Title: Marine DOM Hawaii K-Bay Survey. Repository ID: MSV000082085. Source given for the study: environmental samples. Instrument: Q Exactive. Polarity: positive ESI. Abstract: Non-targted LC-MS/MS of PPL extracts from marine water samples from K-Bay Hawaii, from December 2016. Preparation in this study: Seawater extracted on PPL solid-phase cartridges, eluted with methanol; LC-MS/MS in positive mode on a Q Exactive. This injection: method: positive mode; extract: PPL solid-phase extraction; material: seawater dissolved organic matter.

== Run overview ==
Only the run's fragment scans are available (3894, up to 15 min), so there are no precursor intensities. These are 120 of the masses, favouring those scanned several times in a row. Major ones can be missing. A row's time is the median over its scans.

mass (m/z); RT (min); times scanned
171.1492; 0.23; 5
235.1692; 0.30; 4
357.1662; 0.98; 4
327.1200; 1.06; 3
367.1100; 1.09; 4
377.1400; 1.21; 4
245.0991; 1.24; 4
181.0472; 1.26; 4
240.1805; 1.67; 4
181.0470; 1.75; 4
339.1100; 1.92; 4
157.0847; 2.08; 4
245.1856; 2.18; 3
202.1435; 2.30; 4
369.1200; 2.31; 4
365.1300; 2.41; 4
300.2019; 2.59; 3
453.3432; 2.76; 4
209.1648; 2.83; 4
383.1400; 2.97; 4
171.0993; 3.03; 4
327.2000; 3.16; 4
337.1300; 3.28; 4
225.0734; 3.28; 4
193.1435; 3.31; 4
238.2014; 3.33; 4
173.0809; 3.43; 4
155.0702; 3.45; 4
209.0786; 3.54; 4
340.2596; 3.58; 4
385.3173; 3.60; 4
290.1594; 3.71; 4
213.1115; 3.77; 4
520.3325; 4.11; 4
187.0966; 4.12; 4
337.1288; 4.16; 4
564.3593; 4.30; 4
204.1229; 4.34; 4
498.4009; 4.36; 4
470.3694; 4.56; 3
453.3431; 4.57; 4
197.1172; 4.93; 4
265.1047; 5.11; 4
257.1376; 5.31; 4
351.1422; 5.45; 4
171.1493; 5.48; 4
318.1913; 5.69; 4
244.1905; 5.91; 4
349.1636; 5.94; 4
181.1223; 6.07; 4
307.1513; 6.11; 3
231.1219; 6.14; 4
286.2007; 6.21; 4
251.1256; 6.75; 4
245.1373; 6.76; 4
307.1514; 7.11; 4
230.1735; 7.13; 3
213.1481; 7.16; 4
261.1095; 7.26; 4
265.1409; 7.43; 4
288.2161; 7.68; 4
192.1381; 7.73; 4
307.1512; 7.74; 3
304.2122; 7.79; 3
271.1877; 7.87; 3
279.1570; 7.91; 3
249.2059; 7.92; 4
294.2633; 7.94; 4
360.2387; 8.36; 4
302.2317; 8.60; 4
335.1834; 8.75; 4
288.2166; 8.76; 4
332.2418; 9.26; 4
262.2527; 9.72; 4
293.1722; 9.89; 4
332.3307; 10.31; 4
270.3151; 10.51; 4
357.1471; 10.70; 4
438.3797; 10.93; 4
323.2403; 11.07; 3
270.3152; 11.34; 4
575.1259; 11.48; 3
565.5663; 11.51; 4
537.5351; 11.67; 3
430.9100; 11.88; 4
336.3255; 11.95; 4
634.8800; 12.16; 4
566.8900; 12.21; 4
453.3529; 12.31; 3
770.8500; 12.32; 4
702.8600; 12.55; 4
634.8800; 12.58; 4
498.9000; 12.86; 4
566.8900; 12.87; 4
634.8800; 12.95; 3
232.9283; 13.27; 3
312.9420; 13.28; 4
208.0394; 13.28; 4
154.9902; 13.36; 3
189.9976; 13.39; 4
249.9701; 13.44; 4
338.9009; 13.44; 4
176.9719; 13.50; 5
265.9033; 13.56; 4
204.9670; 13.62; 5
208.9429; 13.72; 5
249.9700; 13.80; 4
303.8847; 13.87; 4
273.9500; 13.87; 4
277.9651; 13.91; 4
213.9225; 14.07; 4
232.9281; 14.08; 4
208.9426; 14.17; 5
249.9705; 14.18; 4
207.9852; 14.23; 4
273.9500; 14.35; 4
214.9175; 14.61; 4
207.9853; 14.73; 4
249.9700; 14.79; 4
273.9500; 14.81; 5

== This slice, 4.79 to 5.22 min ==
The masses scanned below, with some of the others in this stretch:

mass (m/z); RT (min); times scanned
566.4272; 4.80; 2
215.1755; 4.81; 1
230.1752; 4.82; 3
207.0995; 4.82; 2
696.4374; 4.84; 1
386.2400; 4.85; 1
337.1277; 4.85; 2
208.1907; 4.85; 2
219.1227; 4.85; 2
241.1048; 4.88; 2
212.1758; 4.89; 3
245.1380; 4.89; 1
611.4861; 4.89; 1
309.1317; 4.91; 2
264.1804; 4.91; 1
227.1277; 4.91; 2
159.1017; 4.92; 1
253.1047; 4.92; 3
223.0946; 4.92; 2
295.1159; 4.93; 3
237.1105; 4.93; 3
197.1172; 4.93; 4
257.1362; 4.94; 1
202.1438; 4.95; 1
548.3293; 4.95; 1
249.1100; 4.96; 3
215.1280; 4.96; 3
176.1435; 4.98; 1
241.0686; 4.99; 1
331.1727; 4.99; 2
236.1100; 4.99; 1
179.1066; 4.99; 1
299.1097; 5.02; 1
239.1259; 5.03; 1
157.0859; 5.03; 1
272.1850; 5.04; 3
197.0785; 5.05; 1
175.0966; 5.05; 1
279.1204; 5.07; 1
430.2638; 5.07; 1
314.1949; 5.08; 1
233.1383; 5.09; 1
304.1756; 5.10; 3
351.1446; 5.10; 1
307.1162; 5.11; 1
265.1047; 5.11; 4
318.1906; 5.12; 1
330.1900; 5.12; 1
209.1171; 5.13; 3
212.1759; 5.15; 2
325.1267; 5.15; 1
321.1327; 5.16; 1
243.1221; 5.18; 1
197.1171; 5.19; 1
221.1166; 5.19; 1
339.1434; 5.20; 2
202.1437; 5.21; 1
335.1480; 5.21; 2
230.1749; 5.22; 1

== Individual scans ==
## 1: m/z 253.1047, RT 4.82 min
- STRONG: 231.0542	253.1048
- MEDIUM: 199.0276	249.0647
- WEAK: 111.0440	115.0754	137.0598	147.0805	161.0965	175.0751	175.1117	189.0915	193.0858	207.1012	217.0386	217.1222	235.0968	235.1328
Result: Tentative composition C11H18NaO5+. Another ion of the same compound would help confirm this.

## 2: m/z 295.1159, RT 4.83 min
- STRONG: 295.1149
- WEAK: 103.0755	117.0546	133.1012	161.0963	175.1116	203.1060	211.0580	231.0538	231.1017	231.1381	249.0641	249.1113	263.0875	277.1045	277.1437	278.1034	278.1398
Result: Precursor loses H2O to 277.1045, CH2O2 to 249.1113. Small ions: 133.1012 C10H13+, 117.0546 C5H9O3+.

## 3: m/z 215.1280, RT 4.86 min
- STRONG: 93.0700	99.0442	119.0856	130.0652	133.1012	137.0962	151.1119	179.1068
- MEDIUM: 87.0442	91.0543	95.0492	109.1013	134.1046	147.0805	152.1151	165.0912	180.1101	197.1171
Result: A weak lead: FA 11:2;O2, C11H18O4, [M+H]+.
Assigned peaks: 87.0442: C4H7O2+ loss of C7H12O2; 91.0543: C7H7+; 93.0700: C7H9+ loss of C4H10O4; 95.0492: C6H7O+ loss of C5H12O3; 99.0442: C5H7O2+ loss of C6H12O2; 109.1013: C8H13+ loss of C3H6O4; 119.0856: C9H11+; 133.1012: C10H13+; 137.0962: C9H13O+ loss of C2H6O3; 147.0805: C10H11O+; 151.1119: C10H15O+ loss of CH2O2 + H2O; 165.0912: C10H13O2+; 179.1068: C11H15O2+ loss of 2 H2O; 197.1171: C11H17O3+ loss of H2O

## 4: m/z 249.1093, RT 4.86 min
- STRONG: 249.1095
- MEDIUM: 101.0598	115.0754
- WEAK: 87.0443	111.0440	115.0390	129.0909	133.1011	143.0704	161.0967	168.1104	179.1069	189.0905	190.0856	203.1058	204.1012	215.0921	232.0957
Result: Tentative composition C12H18NaO4+.
Assigned peaks: 87.0443: C4H7O2+ loss of C8H11NaO2; 101.0598: C5H9O2+ loss of C7H9NaO2; 111.0440: C6H7O2+ loss of C6H11NaO2; 115.0390: C5H7O3+ loss of C7H11NaO; 115.0754: C6H11O2+ loss of C6H7NaO2; 129.0909: C7H13O2+ loss of C5H5NaO2; 133.1011: C10H13+ loss of C2H5NaO4; 143.0704: C7H11O3+ loss of C5H7NaO; 161.0967: C11H13O+; 179.1069: C11H15O2+ loss of CH3NaO2; 189.0905: C12H13O2+; 249.1095: precursor

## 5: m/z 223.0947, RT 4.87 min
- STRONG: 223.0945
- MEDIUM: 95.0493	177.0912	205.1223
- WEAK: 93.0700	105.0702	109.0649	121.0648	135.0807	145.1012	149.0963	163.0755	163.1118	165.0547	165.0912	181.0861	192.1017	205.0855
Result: Tentative composition C10H16NaO4+.
Assigned peaks: 93.0700: C7H9+ loss of C3H7NaO4; 95.0493: C6H7O+ loss of C4H9NaO3; 105.0702: C8H9+; 109.0649: C7H9O+ loss of C3H7NaO3; 121.0648: C8H9O+; 135.0807: C9H11O+; 149.0963: C10H13O+; 163.0755: C10H11O2+; 165.0912: C10H13O2+; 181.0861: C10H13O3+; 223.0945: precursor

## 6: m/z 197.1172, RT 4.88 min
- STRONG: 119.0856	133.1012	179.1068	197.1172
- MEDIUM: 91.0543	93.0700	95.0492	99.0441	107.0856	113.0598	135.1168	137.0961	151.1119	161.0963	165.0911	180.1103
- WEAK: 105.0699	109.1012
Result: Formula C11H16O3, ion [M+H]+. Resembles Loliolide (CC1(C)CC(O)CC2(C)OC(=O)C=C12) but not peak for peak; possibly an isomer. Class: Organoheterocyclic compounds / Benzofurans.
Assigned peaks: 91.0543: C7H7+ loss of C4H10O3; 93.0700: C7H9+ loss of C4H8O3; 95.0492: C6H7O+ loss of C5H10O2; 99.0441: C5H7O2+ loss of C6H10O; 105.0699: C8H9+ loss of C3H8O3; 107.0856: C8H11+ loss of C3H6O3; 109.1012: C8H13+ loss of C3H4O3; 113.0598: C6H9O2+ loss of C5H8O; 119.0856: C9H11+ loss of C2H6O3; 133.1012: C10H13+ loss of CH2O2 + H2O; 135.1168: C10H15+ loss of CH2O3; 137.0961: C9H13O+ loss of C2H4O2; 151.1119: C10H15O+ loss of CH2O2; 161.0963: C11H13O+ loss of 2 H2O; 179.1068: C11H15O2+ loss of H2O; 197.1172: precursor

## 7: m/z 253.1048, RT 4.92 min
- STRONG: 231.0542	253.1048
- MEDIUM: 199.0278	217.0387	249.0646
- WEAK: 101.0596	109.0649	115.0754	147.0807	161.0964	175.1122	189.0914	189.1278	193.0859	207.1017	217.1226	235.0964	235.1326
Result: Tentative composition C11H18NaO5+. A better scan would help confirm this.

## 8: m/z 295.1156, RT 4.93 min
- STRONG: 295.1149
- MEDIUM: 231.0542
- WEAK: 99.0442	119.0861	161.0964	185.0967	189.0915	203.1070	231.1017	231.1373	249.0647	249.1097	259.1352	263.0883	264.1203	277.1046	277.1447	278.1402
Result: Precursor loses H2O to 277.1046, CH2O2 to 249.1097. Small ions: 119.0861 C9H11+.

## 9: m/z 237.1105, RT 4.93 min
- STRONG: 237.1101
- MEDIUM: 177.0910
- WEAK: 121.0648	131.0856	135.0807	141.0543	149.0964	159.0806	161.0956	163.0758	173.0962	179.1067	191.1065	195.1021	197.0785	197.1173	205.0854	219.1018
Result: Tentative composition C11H18NaO4+. Another ion of the same compound would help confirm this.
Assigned peaks: 121.0648: C8H9O+; 131.0856: C10H11+; 135.0807: C9H11O+; 141.0543: C7H9O3+ loss of C4H9NaO; 149.0964: C10H13O+; 159.0806: C11H11O+; 161.0956: C11H13O+; 163.0758: C10H11O2+; 177.0910: C11H13O2+; 179.1067: C11H15O2+; 195.1021: C11H15O3+; 197.0785: C8H14NaO4+ loss of C3H4; 197.1173: C11H17O3+ loss of HNaO; 237.1101: precursor

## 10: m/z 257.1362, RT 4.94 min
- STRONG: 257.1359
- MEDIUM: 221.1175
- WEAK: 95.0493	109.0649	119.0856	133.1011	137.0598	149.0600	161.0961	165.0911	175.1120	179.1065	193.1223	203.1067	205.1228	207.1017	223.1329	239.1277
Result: Small ions: 133.1011 C10H13+, 119.0856 C9H11+.

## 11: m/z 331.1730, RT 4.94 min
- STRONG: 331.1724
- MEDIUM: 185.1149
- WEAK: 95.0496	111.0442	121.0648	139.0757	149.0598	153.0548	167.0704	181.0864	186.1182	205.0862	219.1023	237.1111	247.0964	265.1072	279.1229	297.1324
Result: Tentative composition C14H28NaO7+.
Assigned peaks: 95.0496: C6H7O+; 111.0442: C6H7O2+; 121.0648: C8H9O+; 139.0757: C8H11O2+; 149.0598: C9H9O2+; 153.0548: C8H9O3+; 167.0704: C9H11O3+; 181.0864: C10H13O3+; 185.1149: C8H18NaO3+ loss of C6H10O4; 331.1724: precursor

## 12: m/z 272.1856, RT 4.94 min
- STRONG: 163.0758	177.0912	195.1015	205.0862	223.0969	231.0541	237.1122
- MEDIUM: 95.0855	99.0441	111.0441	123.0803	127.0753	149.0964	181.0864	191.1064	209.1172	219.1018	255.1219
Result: Tentative composition C14H26NO4+.
Assigned peaks: 95.0855: C7H11+ loss of C7H15NO4; 99.0441: C5H7O2+ loss of C9H19NO2; 111.0441: C6H7O2+ loss of C8H19NO2; 123.0803: C8H11O+ loss of C6H15NO3; 127.0753: C7H11O2+ loss of C7H15NO2; 149.0964: C10H13O+; 177.0912: C11H13O2+; 191.1064: C12H15O2+; 195.1015: C11H15O3+; 209.1172: C12H17O3+

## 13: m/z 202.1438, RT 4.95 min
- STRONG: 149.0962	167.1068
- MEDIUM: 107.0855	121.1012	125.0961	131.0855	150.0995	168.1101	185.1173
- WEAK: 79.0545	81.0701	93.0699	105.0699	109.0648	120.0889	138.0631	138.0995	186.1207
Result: Likely formula C10H16O3 ([M+NH4]+, ion C10H20NO3+). Class: Lactones.
Candidates for C10H16O3 [M+NH4]+, with the chance of each: CC(=O)CCCCC1CCC(=O)O1 (in silico) (0.17); CC(=O)CCC1CC(=O)OC1(C)C (0.03); 6,6-dimethyl-5-(2-oxopropyl)oxan-2-one, CC(=O)CC1CCC(=O)OC1(C)C (0.03); other (0.77)
Assigned peaks: 79.0545: C6H7+; 93.0699: C7H9+; 105.0699: C8H9+; 107.0855: C8H11+; 109.0648: C7H9O+; 121.1012: C9H13+; 125.0961: C8H13O+ loss of C2H7NO2; 131.0855: C10H11+; 149.0962: C10H13O+ loss of 2 H2O + NH3; 167.1068: C10H15O2+ loss of H2O + NH3; 185.1173: C10H17O3+ loss of NH3

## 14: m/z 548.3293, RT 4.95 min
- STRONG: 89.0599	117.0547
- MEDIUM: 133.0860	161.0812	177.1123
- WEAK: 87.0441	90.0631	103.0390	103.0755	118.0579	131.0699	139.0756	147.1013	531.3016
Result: [M+NH4]+ of C23H46O13, probably COC(=O)COCCOCCOCCOCCOCCOCCOCCOCCOCCOCCO.
Candidates for C23H46O13 [M+NH4]+, with the chance of each: COC(=O)COCCOCCOCCOCCOCCOCCOCCOCCOCCOCCO (0.72); O=C(O)CCOCCOCCOCCOCCOCCOCCOCCOCCOCCOCCO (0.04); other (0.24)
Assigned peaks: 87.0441: C4H7O2+; 89.0599: C4H9O2+ from *CCOCCO; 103.0390: C4H7O3+; 103.0755: C5H11O2+; 117.0547: C5H9O3+; 133.0860: C6H13O3+ from *CCOCCOCCO; 161.0812: C7H13O4+; 177.1123: C8H17O4+ from *CCOCCOCCOCCO

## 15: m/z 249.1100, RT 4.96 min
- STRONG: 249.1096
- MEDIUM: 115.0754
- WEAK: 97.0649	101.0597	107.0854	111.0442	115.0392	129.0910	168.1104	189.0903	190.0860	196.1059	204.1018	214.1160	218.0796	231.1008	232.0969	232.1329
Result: Likely formula C12H18O4 ([M+Na]+, ion C12H18NaO4+).
Assigned peaks: 97.0649: C6H9O+ loss of C6H9NaO3; 101.0597: C5H9O2+ loss of C7H9NaO2; 107.0854: C8H11+ loss of C4H7NaO4; 111.0442: C6H7O2+ loss of C6H11NaO2; 115.0392: C5H7O3+ loss of C7H11NaO; 115.0754: C6H11O2+ loss of C6H7NaO2; 129.0910: C7H13O2+ loss of C5H5NaO2; 189.0903: C12H13O2+; 249.1096: precursor

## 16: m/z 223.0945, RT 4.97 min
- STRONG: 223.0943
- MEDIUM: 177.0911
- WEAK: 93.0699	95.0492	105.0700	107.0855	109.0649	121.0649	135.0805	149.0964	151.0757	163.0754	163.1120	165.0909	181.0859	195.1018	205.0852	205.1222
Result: Likely formula C10H16O4 ([M+Na]+, ion C10H16NaO4+). A better scan would help confirm this.
Assigned peaks: 93.0699: C7H9+ loss of C3H7NaO4; 95.0492: C6H7O+ loss of C4H9NaO3; 105.0700: C8H9+; 107.0855: C8H11+ loss of C2H5NaO4; 109.0649: C7H9O+ loss of C3H7NaO3; 121.0649: C8H9O+; 135.0805: C9H11O+; 149.0964: C10H13O+; 151.0757: C9H11O2+; 163.0754: C10H11O2+; 165.0909: C10H13O2+; 181.0859: C10H13O3+; 223.0943: precursor

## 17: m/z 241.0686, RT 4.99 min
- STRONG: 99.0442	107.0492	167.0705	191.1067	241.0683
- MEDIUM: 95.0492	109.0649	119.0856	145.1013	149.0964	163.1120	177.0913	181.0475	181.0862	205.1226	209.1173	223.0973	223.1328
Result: Tentative composition C9H14NaO6+.
Assigned peaks: 95.0492: C6H7O+ loss of C3H7NaO5; 99.0442: C5H7O2+ loss of C4H7NaO4; 107.0492: C7H7O+; 109.0649: C7H9O+ loss of C2H5NaO5; 167.0705: C9H11O3+; 181.0475: C7H10NaO4+ loss of C2H4O2; 241.0683: precursor

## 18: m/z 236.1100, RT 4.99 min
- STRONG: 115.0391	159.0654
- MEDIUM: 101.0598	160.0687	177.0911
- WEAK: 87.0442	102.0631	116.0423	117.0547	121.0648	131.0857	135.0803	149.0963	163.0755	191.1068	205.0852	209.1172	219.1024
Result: Small ions: 149.0963 C10H13O+.

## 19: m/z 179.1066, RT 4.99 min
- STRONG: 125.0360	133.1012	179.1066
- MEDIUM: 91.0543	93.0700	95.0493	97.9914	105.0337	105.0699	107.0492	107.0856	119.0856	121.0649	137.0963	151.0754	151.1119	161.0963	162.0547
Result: Appears at about the same time as scan 6, and together they fit one molecule, C11H16O3, as [M+H]+ there and [M+H-H2O]+ here. That would make the ion C11H15O2+.
Assigned peaks: 91.0543: C7H7+ loss of C4H8O2; 93.0700: C7H9+ loss of C4H6O2; 95.0493: C6H7O+ loss of C5H8O; 105.0337: C7H5O+ loss of C4H10O; 105.0699: C8H9+ loss of C3H6O2; 107.0492: C7H7O+ loss of C4H8O; 107.0856: C8H11+ loss of C3H4O2; 119.0856: C9H11+ loss of C2H4O2; 121.0649: C8H9O+ loss of C3H6O; 133.1012: C10H13+ loss of CH2O2; 137.0963: C9H13O+ loss of C2H2O; 151.0754: C9H11O2+ loss of C2H4; 151.1119: C10H15O+ loss of CO; 161.0963: C11H13O+ loss of H2O; 179.1066: precursor

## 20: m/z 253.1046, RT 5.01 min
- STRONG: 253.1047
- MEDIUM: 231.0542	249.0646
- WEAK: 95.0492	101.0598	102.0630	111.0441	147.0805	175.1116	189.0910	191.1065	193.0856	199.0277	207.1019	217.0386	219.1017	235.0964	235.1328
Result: Tentative composition C11H18NaO5+. A better scan would help confirm this.

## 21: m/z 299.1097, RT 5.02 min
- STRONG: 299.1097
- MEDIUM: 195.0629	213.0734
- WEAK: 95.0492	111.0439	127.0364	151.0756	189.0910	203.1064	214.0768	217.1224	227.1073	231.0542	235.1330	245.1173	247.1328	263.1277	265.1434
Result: Tentative composition C12H20NaO7+.
Assigned peaks: 95.0492: C6H7O+; 111.0439: C6H7O2+ loss of C6H13NaO5; 127.0364: C4H8NaO3+ loss of C8H12O4; 151.0756: C9H11O2+; 195.0629: C8H12NaO4+ loss of C4H8O3; 213.0734: C8H14NaO5+ loss of C4H6O2; 299.1097: precursor

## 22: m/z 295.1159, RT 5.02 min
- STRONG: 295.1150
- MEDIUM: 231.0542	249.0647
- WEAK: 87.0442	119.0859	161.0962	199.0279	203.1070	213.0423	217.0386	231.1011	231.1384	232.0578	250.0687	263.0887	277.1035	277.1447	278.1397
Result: Small ions: 119.0859 C9H11+, 87.0442 C4H7O2+.

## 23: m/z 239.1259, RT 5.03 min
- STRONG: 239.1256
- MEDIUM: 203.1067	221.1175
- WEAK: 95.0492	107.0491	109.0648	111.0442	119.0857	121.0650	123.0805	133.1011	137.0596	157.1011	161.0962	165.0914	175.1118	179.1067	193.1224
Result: Small ions: 133.1011 C10H13+.

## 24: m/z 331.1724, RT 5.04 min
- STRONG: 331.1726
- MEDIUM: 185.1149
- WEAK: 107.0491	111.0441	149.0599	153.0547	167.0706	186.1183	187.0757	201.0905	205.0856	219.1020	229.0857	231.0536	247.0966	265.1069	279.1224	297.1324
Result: Tentative composition C14H28NaO7+.
Assigned peaks: 107.0491: C7H7O+; 111.0441: C6H7O2+; 149.0599: C9H9O2+; 153.0547: C8H9O3+; 167.0706: C9H11O3+; 185.1149: C8H18NaO3+ loss of C6H10O4; 331.1726: precursor

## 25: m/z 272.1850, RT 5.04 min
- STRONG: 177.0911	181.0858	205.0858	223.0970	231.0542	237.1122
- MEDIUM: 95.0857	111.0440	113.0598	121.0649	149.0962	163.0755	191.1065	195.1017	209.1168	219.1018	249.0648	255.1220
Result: Tentative composition C14H26NO4+.
Assigned peaks: 95.0857: C7H11+ loss of C7H15NO4; 111.0440: C6H7O2+ loss of C8H19NO2; 113.0598: C6H9O2+ loss of C8H17NO2; 121.0649: C8H9O+; 149.0962: C10H13O+; 177.0911: C11H13O2+; 191.1065: C12H15O2+; 195.1017: C11H15O3+; 209.1168: C12H17O3+

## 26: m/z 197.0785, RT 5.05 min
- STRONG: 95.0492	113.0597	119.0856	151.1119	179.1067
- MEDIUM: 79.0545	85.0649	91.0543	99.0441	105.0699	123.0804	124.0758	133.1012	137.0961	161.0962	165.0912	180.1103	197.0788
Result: Ion formula C8H14NaO4+; adduct and structure open. Another ion of the same compound would help confirm this.

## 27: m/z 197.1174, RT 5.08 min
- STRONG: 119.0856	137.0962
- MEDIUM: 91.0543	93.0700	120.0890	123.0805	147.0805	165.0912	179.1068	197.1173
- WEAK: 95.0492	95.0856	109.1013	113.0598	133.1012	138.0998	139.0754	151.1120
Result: Ion formula C11H17O3+; adduct and structure open. May be an in-source fragment.
Assigned peaks: 91.0543: C7H7+ loss of C4H10O3; 93.0700: C7H9+ loss of C4H8O3; 95.0492: C6H7O+ loss of C5H10O2; 95.0856: C7H11+ loss of C4H6O3; 109.1013: C8H13+ loss of C3H4O3; 113.0598: C6H9O2+ loss of C5H8O; 119.0856: C9H11+ loss of C2H6O3; 123.0805: C8H11O+ loss of C3H6O2; 133.1012: C10H13+ loss of CH2O2 + H2O; 137.0962: C9H13O+ loss of C2H4O2; 139.0754: C8H11O2+ loss of C3H6O; 147.0805: C10H11O+; 151.1120: C10H15O+ loss of CH2O2; 165.0912: C10H13O2+ loss of CH4O; 179.1068: C11H15O2+ loss of H2O; 197.1173: precursor

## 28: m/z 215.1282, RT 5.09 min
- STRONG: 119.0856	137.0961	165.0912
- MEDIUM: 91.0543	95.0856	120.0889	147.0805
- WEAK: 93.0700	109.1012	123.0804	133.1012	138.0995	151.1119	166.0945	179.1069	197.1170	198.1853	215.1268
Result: Likely formula C11H18O4 ([M+H]+, ion C11H19O4+).
Candidates for C11H18O4 [M+H]+, with the chance of each: 3-cyclohexyl-4-methoxy-4-oxobutanoic acid, COC(=O)C(CC(=O)O)C1CCCCC1 (0.08); 2-(cyclohexylmethyl)-3-methoxy-3-oxopropanoic acid, COC(=O)C(CC1CCCCC1)C(=O)O (0.04); other (0.88)
Assigned peaks: 91.0543: C7H7+; 93.0700: C7H9+ loss of C4H10O4; 95.0856: C7H11+ loss of C4H8O4; 109.1012: C8H13+ loss of C3H6O4; 119.0856: C9H11+; 123.0804: C8H11O+ loss of C3H8O3; 133.1012: C10H13+; 137.0961: C9H13O+ loss of C2H6O3; 147.0805: C10H11O+; 151.1119: C10H15O+ loss of CH2O2 + H2O; 165.0912: C10H13O2+; 179.1069: C11H15O2+ loss of 2 H2O; 197.1170: C11H17O3+ loss of H2O; 215.1268: precursor

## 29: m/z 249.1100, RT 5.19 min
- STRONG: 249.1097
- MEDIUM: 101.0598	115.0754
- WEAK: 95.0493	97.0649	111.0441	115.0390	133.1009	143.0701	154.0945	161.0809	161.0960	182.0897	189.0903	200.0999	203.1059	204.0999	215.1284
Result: Likely formula C12H18O4 ([M+Na]+, ion C12H18NaO4+).
Assigned peaks: 95.0493: C6H7O+ loss of C6H11NaO3; 97.0649: C6H9O+ loss of C6H9NaO3; 101.0598: C5H9O2+ loss of C7H9NaO2; 111.0441: C6H7O2+ loss of C6H11NaO2; 115.0390: C5H7O3+ loss of C7H11NaO; 115.0754: C6H11O2+ loss of C6H7NaO2; 133.1009: C10H13+ loss of C2H5NaO4; 143.0701: C7H11O3+ loss of C5H7NaO; 161.0809: C7H13O4+ loss of C5H5Na; 161.0960: C11H13O+; 189.0903: C12H13O2+; 249.1097: precursor

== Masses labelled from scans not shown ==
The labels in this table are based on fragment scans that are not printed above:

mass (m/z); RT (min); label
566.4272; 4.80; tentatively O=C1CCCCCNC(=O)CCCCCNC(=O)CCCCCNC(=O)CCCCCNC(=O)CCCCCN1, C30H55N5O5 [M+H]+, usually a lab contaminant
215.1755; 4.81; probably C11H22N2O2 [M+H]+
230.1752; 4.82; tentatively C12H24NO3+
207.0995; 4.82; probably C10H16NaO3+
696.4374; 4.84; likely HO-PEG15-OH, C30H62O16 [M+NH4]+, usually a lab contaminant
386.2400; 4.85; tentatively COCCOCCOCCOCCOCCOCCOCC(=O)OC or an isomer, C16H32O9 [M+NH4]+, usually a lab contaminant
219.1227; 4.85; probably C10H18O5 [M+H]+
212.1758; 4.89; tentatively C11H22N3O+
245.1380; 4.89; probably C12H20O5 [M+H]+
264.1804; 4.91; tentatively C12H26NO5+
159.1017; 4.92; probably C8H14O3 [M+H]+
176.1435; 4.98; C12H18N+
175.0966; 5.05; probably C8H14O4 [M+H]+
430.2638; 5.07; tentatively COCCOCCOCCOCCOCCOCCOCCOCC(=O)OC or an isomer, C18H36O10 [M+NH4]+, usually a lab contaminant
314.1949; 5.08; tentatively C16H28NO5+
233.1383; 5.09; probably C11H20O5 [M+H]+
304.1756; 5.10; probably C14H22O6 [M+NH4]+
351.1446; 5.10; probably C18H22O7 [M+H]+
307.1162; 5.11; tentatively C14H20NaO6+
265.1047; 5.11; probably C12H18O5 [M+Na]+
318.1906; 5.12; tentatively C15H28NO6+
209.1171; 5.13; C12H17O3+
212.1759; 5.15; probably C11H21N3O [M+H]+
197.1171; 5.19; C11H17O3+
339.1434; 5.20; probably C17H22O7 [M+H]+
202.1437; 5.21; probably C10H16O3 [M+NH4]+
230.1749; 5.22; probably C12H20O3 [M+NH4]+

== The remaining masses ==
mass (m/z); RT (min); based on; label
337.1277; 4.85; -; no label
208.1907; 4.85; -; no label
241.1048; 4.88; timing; probably [M+Na]+ of the molecule that gives 219.1227 (C10H18O5)
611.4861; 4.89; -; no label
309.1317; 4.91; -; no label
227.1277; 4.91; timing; probably [M+H]+ of the molecule that gives 249.1100 (C12H18O4)
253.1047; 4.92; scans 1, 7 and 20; tentatively C11H18NaO5+
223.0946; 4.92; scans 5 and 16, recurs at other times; probably C10H16O4 [M+Na]+ (perhaps background, or a peak's tail)
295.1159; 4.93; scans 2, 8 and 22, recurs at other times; no label (perhaps background, or a peak's tail)
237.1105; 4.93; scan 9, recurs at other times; tentatively C11H18NaO4+ (perhaps background, or a peak's tail)
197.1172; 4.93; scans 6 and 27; tentatively Loliolide or an isomer, C11H16O3 [M+H]+
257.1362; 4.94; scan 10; no label
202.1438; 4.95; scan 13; probably C10H16O3 [M+NH4]+
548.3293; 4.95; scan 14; likely COC(=O)COCCOCCOCCOCCOCCOCCOCCOCCOCCOCCO, C23H46O13 [M+NH4]+, usually a lab contaminant
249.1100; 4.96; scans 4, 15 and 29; probably C12H18O4 [M+Na]+
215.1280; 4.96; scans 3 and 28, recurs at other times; tentatively FA 11:2;O2, C11H18O4 [M+H]+ (perhaps background, or a peak's tail)
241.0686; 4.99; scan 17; tentatively C9H14NaO6+
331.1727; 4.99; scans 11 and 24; tentatively C14H28NaO7+
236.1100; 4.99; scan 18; no label
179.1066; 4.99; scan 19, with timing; probably [M+H-H2O]+ of the molecule that gives 197.1172 (tentatively Loliolide or an isomer)
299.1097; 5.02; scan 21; tentatively C12H20NaO7+
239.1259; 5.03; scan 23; no label
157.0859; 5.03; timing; probably [M+H-H2O]+ of the molecule that gives 175.0966 (C8H14O4)
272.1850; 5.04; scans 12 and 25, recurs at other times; tentatively C14H26NO4+ (perhaps background, or a peak's tail)
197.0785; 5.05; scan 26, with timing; probably [M+Na]+ of the molecule that gives 175.0966 (C8H14O4)
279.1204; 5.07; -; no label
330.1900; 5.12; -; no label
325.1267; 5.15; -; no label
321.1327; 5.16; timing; probably [M+H-H2O]+ of the molecule that gives 339.1434 (C17H22O7)
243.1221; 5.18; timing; probably [M+H]+ of the molecule that gives 265.1047 (C12H18O5)
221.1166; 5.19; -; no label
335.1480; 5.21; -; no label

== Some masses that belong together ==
- At 4.85 min, 2 masses probably come from one molecule, C10H18O5: 219.1227 [M+H]+ and 241.1048 [M+Na]+.
- At 4.93 min, 2 masses probably come from one molecule, tentatively Loliolide or an isomer (C11H16O3): 197.1172 [M+H]+ and 179.1066 [M+H-H2O]+.
- At 4.96 min, 2 masses probably come from one molecule, C12H18O4: 249.1100 [M+Na]+ and 227.1277 [M+H]+.
- At 5.05 min, 3 masses probably come from one molecule, C8H14O4: 175.0966 [M+H]+, 197.0785 [M+Na]+ and 157.0859 [M+H-H2O]+.
- At 5.11 min, 2 masses probably come from one molecule, C12H18O5: 265.1047 [M+Na]+ and 243.1221 [M+H]+.
- At 5.20 min, 2 masses probably come from one molecule, C17H22O7: 339.1434 [M+H]+ and 321.1327 [M+H-H2O]+.